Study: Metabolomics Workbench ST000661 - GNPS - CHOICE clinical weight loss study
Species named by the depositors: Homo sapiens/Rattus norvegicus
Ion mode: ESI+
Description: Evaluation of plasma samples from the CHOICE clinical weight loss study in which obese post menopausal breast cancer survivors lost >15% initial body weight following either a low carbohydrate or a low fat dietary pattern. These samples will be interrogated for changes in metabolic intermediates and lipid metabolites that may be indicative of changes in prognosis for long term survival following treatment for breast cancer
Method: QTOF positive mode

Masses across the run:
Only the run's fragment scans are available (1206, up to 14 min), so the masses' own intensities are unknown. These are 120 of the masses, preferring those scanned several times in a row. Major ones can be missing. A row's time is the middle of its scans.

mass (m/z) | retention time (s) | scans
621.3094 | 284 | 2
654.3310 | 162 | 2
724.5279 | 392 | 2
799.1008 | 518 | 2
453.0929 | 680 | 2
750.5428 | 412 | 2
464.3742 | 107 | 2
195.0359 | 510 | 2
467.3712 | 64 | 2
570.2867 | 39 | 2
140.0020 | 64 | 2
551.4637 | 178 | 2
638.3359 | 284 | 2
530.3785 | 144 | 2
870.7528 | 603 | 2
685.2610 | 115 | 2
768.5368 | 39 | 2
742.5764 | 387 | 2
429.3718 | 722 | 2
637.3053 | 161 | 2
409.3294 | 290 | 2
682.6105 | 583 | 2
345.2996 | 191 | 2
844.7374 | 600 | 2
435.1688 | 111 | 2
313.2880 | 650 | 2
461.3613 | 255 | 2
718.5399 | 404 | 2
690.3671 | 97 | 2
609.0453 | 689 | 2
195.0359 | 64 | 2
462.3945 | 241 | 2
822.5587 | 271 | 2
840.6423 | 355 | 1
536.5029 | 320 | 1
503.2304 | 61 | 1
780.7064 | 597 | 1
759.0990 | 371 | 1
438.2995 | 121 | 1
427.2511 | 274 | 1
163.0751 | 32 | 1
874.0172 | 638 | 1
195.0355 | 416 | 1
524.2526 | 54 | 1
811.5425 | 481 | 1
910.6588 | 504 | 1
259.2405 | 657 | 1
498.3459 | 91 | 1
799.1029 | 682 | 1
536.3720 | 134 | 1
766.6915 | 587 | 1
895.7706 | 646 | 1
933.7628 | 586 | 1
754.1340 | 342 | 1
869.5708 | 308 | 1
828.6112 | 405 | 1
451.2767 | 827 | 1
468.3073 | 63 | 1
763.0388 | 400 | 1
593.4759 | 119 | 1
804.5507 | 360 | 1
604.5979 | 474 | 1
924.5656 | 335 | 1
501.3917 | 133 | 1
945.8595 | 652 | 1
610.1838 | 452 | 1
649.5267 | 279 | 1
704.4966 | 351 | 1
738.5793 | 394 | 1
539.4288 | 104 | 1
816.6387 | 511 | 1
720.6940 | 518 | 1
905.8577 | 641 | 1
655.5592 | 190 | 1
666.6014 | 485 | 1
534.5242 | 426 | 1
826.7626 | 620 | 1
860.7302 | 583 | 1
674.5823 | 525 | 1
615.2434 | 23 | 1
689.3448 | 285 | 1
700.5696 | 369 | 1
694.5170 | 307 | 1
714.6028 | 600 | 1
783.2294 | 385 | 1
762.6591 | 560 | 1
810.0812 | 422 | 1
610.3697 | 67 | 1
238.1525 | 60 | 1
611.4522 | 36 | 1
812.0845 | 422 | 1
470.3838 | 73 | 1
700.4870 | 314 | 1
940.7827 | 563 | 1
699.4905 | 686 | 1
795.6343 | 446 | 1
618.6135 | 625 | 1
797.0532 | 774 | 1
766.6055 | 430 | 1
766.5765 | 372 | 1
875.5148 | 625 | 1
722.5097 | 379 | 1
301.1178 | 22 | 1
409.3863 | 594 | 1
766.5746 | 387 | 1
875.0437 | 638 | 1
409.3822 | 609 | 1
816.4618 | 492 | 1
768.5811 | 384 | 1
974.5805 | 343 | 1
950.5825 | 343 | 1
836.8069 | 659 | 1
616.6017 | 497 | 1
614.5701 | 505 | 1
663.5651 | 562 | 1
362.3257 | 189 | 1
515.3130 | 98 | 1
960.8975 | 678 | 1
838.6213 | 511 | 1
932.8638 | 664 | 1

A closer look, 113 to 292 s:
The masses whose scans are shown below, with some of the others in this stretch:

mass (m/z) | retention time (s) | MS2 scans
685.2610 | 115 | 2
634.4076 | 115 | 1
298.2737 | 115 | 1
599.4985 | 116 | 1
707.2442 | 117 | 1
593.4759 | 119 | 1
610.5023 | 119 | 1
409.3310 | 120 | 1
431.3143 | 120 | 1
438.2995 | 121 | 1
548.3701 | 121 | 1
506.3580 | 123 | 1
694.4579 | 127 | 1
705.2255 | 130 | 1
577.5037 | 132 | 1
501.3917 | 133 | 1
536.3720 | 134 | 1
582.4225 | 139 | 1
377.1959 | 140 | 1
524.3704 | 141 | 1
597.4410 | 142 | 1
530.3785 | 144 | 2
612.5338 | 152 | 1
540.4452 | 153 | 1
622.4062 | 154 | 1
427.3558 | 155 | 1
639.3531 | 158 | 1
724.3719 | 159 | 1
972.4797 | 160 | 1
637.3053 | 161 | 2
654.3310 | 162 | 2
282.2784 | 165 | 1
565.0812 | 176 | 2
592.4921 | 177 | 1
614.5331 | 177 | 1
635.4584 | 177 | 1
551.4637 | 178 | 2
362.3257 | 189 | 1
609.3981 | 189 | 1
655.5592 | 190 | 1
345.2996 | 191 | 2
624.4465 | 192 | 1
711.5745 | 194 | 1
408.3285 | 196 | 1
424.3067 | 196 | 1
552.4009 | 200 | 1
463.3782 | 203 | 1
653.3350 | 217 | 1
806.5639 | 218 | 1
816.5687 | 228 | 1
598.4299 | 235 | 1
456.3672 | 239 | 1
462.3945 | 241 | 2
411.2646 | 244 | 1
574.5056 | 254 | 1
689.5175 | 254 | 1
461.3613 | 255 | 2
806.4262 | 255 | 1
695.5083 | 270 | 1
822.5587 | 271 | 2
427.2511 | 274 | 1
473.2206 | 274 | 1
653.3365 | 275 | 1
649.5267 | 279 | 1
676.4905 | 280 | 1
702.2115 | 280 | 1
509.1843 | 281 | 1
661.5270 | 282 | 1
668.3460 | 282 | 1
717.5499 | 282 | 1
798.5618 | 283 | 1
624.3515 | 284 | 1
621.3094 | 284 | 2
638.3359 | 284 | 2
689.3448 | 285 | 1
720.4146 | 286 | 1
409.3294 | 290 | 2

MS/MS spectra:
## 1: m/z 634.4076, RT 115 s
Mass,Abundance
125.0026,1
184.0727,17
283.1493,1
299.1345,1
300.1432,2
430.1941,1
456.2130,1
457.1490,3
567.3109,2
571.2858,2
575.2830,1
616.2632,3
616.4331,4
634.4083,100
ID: Best ion formula, uncertain: C32H61NO9P+. Likely class: Glycerophospholipids.

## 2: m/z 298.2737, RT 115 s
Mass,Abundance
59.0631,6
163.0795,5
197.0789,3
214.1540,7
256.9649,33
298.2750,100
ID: Composition C18H36NO2+; not identified further.

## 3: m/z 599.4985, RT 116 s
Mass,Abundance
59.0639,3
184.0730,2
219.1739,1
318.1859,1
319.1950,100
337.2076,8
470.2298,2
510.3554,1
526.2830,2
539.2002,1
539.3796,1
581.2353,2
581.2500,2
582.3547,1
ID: Candidate ion formulas, none certain: C34H67N2O6+, score 0.11.

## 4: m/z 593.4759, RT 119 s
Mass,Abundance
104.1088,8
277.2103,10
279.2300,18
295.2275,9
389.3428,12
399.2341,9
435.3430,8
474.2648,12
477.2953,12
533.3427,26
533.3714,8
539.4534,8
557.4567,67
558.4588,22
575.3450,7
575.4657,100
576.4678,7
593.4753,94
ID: Losses from the precursor: H2O to 575.4657, 2 H2O to 557.4567.

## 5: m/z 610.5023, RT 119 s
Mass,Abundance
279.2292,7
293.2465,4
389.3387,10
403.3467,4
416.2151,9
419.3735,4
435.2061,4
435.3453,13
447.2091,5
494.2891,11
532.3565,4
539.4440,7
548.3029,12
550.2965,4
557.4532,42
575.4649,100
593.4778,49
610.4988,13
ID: Best ion formula, uncertain: C36H68NO6+. Another ion of the same compound would help confirm this.

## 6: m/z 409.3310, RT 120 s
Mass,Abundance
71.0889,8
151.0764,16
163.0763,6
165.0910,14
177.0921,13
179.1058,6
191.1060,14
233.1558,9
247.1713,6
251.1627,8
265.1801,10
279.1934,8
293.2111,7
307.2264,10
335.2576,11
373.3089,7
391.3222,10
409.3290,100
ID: Losses from the precursor: H2O to 391.3222.

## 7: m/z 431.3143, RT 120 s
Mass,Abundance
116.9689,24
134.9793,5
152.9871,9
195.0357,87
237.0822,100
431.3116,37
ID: Best ion formula, uncertain: C25H44NaO4+. Another ion of the same compound would help confirm this. Some main peaks are unassigned, so the spectrum may be mixed.

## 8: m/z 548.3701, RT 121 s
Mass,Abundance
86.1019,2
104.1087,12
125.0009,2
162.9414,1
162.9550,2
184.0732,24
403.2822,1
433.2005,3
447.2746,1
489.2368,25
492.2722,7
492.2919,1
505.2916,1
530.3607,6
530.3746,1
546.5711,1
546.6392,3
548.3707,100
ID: LPC 20:2, C28H54NO7P, [M+H]+; lysophosphatidylcholine by its class-specific fragments. Double-bond position and branching are not determined.
Peak assignments:
- 125.0009 C2H6O4P+
- 184.0732 C5H15NO4P+
- 530.3607 C28H53NO6P+ (loss of H2O)
- 548.3707 C28H55NO7P+ precursor

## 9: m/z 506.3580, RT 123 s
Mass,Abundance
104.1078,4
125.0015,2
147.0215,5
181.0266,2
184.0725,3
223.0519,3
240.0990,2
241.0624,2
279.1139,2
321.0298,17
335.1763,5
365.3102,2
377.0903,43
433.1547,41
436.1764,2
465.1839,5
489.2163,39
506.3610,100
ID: Best ion formula, uncertain: C26H53NO6P+. Some main peaks are unassigned, so the spectrum may be mixed.

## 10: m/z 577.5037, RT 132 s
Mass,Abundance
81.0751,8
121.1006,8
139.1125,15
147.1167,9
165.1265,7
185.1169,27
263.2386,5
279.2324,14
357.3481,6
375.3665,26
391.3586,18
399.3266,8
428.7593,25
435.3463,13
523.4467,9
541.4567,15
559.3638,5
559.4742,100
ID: Small ions: 147.1167 C11H15+, 139.1125 C9H15O+, 121.1006 C9H13+.

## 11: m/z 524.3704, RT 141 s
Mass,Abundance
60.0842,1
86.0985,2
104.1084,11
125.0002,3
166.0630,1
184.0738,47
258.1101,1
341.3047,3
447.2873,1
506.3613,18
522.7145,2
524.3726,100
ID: LPC 18:0, C26H54NO7P, [M+H]+; lysophosphatidylcholine by its class-specific fragments.
Peak assignments:
- 125.0002 C2H6O4P+
- 184.0738 C5H15NO4P+
- 341.3047 C21H41O3+
- 506.3613 C26H53NO6P+ (loss of H2O)
- 524.3726 C26H55NO7P+ precursor

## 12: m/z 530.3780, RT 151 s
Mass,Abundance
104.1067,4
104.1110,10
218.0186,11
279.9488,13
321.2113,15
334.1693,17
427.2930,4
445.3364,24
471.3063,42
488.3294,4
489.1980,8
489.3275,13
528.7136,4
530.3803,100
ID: Losses from the precursor: C3H9N to 471.3063. Small ions: 104.1067 C5H14NO+.

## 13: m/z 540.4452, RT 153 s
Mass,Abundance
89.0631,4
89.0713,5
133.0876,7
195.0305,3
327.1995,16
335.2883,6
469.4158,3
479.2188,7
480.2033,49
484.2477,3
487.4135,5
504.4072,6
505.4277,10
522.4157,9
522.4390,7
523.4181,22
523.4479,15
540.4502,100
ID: Composition C28H62NO8+; not identified further. This scan alone may not settle the call.

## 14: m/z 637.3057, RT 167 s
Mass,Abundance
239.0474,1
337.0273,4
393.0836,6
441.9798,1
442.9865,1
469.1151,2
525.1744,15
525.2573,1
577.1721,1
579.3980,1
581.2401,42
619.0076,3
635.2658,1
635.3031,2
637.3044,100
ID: Best ion formula, uncertain: C33H51O8P2+. Another ion of the same compound would help confirm this.

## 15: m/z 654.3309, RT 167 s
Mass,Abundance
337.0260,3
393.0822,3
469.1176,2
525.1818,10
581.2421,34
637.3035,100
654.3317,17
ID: Best ion formula, uncertain: C33H54NO8P2+.

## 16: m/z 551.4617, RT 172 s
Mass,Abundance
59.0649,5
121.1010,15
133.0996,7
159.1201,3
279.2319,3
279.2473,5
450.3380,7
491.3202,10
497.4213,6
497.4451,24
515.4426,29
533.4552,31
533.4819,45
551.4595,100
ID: Losses from the precursor: H2O to 533.4552, 2 H2O to 515.4426. Small ions: 121.1010 C9H13+.

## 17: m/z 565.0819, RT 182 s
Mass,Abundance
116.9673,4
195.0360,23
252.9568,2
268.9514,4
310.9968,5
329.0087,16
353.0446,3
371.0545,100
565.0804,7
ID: Candidate ion formulas, none certain: C27H22N2O8PS+, score 0.13.

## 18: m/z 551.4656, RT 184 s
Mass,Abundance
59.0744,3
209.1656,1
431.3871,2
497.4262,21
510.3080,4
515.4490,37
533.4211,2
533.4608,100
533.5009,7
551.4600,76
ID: Losses from the precursor: 2 H2O to 515.4490. Candidate ion formulas, none certain: C34H63O5+, score 0.55. Top candidate: [M+H]+ of C34H62O5. If C34H63O5+: peaks explained: 533.4608 C34H61O4+, 515.4490 C34H59O3+.

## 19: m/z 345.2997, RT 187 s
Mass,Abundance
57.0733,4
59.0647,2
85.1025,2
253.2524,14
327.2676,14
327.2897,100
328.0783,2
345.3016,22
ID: A weak lead: MG 17:0, C20H40O4, [M+H]+.
Peak assignments:
- 253.2524 C17H33O+ (loss of C3H8O3)
- 327.2897 C20H39O3+ (loss of H2O)
- 345.3016 C20H41O4+ precursor

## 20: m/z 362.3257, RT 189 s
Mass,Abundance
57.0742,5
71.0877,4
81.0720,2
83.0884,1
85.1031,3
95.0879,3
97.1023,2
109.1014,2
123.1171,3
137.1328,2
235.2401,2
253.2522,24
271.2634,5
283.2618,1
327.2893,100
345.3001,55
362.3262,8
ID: Comes out with scan 19, and the two masses fit one molecule, C20H40O4, as [M+H]+ there and [M+NH4]+ here. Probably MG 17:0, C20H40O4, as [M+NH4]+.
Peak assignments:
- 253.2522 C17H33O+
- 271.2634 C17H35O2+ (loss of C3H9NO2)
- 327.2893 C20H39O3+ (loss of H2O + NH3)
- 345.3001 C20H41O4+ (loss of NH3)
- 362.3262 C20H44NO4+ precursor

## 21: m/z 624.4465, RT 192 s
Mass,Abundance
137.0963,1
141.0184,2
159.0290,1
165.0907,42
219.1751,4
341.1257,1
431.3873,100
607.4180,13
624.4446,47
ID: Ion C35H62NO8+, likely [M+NH4]+ of C35H58O8; structure open. Likely class: Prenol lipids.
Peak assignments:
- 165.0907 C10H13O2+
- 431.3873 C29H51O2+
- 624.4446 C35H62NO8+ precursor
Possible structures for C35H58O8 [M+NH4]+ (probability):
- Cc1c(C)c2c(c(C)c1OC1OC(C(=O)O)C(O)C(O)C1O)CCC(C)(CCCC(C)CCCC(C)CCCC(C)C)O2 (in silico) 23%
- other 77%

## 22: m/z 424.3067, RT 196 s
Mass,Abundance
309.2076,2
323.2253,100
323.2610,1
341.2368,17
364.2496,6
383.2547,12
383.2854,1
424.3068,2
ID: Candidate ion formulas, none certain: C24H42NO5+, score 0.38.

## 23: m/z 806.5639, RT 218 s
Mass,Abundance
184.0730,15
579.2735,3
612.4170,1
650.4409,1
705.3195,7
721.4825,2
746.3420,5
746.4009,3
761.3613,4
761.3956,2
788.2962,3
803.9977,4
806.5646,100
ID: phosphatidylcholine; PC 38:6; C46H80NO8P; [M+H]+.
Peak assignments:
- 184.0730 C5H15NO4P+
- 721.4825 C41H70O8P+ (loss of C5H11N)
- 806.5646 C46H81NO8P+ precursor

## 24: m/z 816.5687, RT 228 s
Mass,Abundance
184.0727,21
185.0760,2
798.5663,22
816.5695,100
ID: Best ion formula, uncertain: C44H81NO10P+. What was isolated is the M+2 isotope of that ion.

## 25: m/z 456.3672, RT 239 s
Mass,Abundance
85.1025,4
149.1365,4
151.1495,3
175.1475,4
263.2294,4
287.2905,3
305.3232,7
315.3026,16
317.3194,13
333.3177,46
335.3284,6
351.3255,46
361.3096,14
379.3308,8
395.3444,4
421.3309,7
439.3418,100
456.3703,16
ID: Ion C26H50NO5+, likely [M+NH4]+ of C26H46O5; structure open.
Peak assignments:
- 317.3194 C23H41+
- 333.3177 C23H41O+
- 351.3255 C23H43O2+
- 361.3096 C24H41O2+
- 421.3309 C26H45O4+ (loss of H2O + NH3)
- 439.3418 C26H47O5+ (loss of NH3)
- 456.3703 C26H50NO5+ precursor
Possible structures for C26H46O5 [M+NH4]+ (probability):
- CCCCCCCCCCCCCCCCCC=C1CC(CO)(COC(C)=O)OC1=O 46%
- other 54%

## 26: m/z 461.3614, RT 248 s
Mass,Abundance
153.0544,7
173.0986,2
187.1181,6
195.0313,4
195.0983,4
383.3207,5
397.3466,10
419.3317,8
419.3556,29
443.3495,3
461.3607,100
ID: Losses from the precursor: CH2O2 + H2O to 397.3466. Candidate ion formulas, none certain: C29H49O4+, score 0.88. If C29H49O4+: assigned product ions: 419.3556 C27H47O3+, 397.3466 C28H45O+, 153.0544 C8H9O3+.

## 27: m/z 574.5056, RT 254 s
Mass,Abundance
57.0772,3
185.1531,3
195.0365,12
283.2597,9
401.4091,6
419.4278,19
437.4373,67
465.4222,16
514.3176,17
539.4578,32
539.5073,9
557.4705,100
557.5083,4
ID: Best ion formula, uncertain: C33H68NO6+. This scan alone may not settle the call.

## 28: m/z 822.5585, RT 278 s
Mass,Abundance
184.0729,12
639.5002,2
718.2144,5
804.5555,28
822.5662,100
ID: Probably PC 38:6;O, C46H80NO9P, as [M+H]+.
Peak assignments:
- 184.0729 C5H15NO4P+
- 804.5555 C46H79NO8P+ (loss of H2O)
- 822.5662 C46H81NO9P+ precursor

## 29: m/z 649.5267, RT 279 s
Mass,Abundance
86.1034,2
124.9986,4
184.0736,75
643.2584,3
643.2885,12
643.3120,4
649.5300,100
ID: Level 3: SM 30:0;O2 | C35H73N2O6P | [M+H]+. Sum composition; the individual chains are not resolved.
Peak assignments:
- 124.9986 C4HN2O3+
- 184.0736 C5H15NO4P+
- 649.5300 C35H74N2O6P+ precursor

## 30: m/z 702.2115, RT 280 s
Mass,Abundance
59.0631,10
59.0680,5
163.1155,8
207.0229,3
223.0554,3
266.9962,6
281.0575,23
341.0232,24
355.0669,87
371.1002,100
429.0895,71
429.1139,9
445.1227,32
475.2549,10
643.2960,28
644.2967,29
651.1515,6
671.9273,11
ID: Likely siloxane background ion.

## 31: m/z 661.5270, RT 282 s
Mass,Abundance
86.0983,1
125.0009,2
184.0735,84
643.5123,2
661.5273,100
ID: Ion C36H74N2O6P+, likely [M+H]+ of C36H73N2O6P; structure open. Likely class: Sphingolipids.
Peak assignments:
- 184.0735 C5H15NO4P+
- 661.5273 C36H74N2O6P+ precursor

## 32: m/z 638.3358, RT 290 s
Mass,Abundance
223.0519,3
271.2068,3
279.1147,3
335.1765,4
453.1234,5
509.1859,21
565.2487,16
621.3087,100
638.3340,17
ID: Best ion formula, uncertain: C33H54NO7P2+.

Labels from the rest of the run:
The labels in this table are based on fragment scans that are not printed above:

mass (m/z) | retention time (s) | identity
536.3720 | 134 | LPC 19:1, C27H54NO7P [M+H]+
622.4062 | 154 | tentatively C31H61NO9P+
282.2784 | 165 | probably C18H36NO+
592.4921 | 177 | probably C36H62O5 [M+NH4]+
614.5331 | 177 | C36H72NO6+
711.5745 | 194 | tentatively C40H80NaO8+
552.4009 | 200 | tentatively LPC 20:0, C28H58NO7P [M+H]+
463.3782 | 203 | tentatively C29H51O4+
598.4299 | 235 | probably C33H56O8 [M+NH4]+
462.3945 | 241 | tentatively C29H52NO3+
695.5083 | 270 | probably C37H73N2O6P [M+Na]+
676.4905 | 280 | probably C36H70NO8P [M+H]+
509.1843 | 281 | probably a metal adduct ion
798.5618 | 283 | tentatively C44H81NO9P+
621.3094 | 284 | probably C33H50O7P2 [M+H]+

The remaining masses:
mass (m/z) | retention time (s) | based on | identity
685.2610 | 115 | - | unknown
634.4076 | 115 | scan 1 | tentatively C32H61NO9P+
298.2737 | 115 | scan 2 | probably C18H36NO2+
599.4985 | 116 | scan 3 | unknown
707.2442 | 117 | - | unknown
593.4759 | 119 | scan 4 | unknown
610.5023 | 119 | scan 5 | tentatively C36H68NO6+
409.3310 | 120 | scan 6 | unknown
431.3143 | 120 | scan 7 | tentatively C25H44NaO4+ (the spectrum may be mixed)
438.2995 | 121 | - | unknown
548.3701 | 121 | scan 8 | LPC 20:2, C28H54NO7P [M+H]+
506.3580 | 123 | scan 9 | tentatively C26H53NO6P+ (the spectrum may be mixed)
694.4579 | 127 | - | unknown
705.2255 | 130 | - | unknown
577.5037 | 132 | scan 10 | unknown
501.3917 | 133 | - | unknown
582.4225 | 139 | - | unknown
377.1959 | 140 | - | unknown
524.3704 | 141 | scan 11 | LPC 18:0, C26H54NO7P [M+H]+
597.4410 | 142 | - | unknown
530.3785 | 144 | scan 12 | unknown
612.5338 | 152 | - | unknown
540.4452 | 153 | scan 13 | probably C28H62NO8+
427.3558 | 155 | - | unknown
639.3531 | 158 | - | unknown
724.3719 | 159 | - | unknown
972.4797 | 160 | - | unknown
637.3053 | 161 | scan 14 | tentatively C33H51O8P2+
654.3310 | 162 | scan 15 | tentatively C33H54NO8P2+
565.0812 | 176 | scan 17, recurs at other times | unknown (perhaps background, or a peak's tail)
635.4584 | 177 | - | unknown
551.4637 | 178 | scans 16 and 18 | unknown
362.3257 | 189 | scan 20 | likely MG 17:0, C20H40O4 [M+NH4]+
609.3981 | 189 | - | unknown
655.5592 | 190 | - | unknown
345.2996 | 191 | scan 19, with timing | probably [M+H]+ of the molecule that gives 362.3257 (likely MG 17:0)
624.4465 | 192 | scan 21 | probably C35H58O8 [M+NH4]+
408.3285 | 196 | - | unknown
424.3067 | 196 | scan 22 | unknown
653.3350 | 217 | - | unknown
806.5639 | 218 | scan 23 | PC 38:6, C46H80NO8P [M+H]+
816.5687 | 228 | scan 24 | perhaps an isotope peak of C44H81NO10P+
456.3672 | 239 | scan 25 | probably C26H46O5 [M+NH4]+
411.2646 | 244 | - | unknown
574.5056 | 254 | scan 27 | tentatively C33H68NO6+
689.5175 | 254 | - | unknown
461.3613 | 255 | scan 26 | unknown
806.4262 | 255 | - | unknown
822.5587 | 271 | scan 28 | likely PC 38:6;O, C46H80NO9P [M+H]+
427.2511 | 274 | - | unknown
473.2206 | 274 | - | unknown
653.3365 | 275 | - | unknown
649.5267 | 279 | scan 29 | SM 30:0;O2, C35H73N2O6P [M+H]+
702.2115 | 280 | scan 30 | probably a siloxane background ion
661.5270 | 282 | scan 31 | probably C36H73N2O6P [M+H]+
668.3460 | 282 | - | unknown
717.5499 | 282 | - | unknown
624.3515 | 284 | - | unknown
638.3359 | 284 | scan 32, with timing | probably [M+NH4]+ of the molecule that gives 621.3094 (C33H50O7P2)
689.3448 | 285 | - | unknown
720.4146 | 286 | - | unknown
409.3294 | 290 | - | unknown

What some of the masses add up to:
- At 189 s, 2 masses probably come from one molecule, likely MG 17:0 (C20H40O4): 362.3257 [M+NH4]+ and 345.2996 [M+H]+.
- At 284 s, 2 masses probably come from one molecule, C33H50O7P2: 621.3094 [M+H]+ and 638.3359 [M+NH4]+.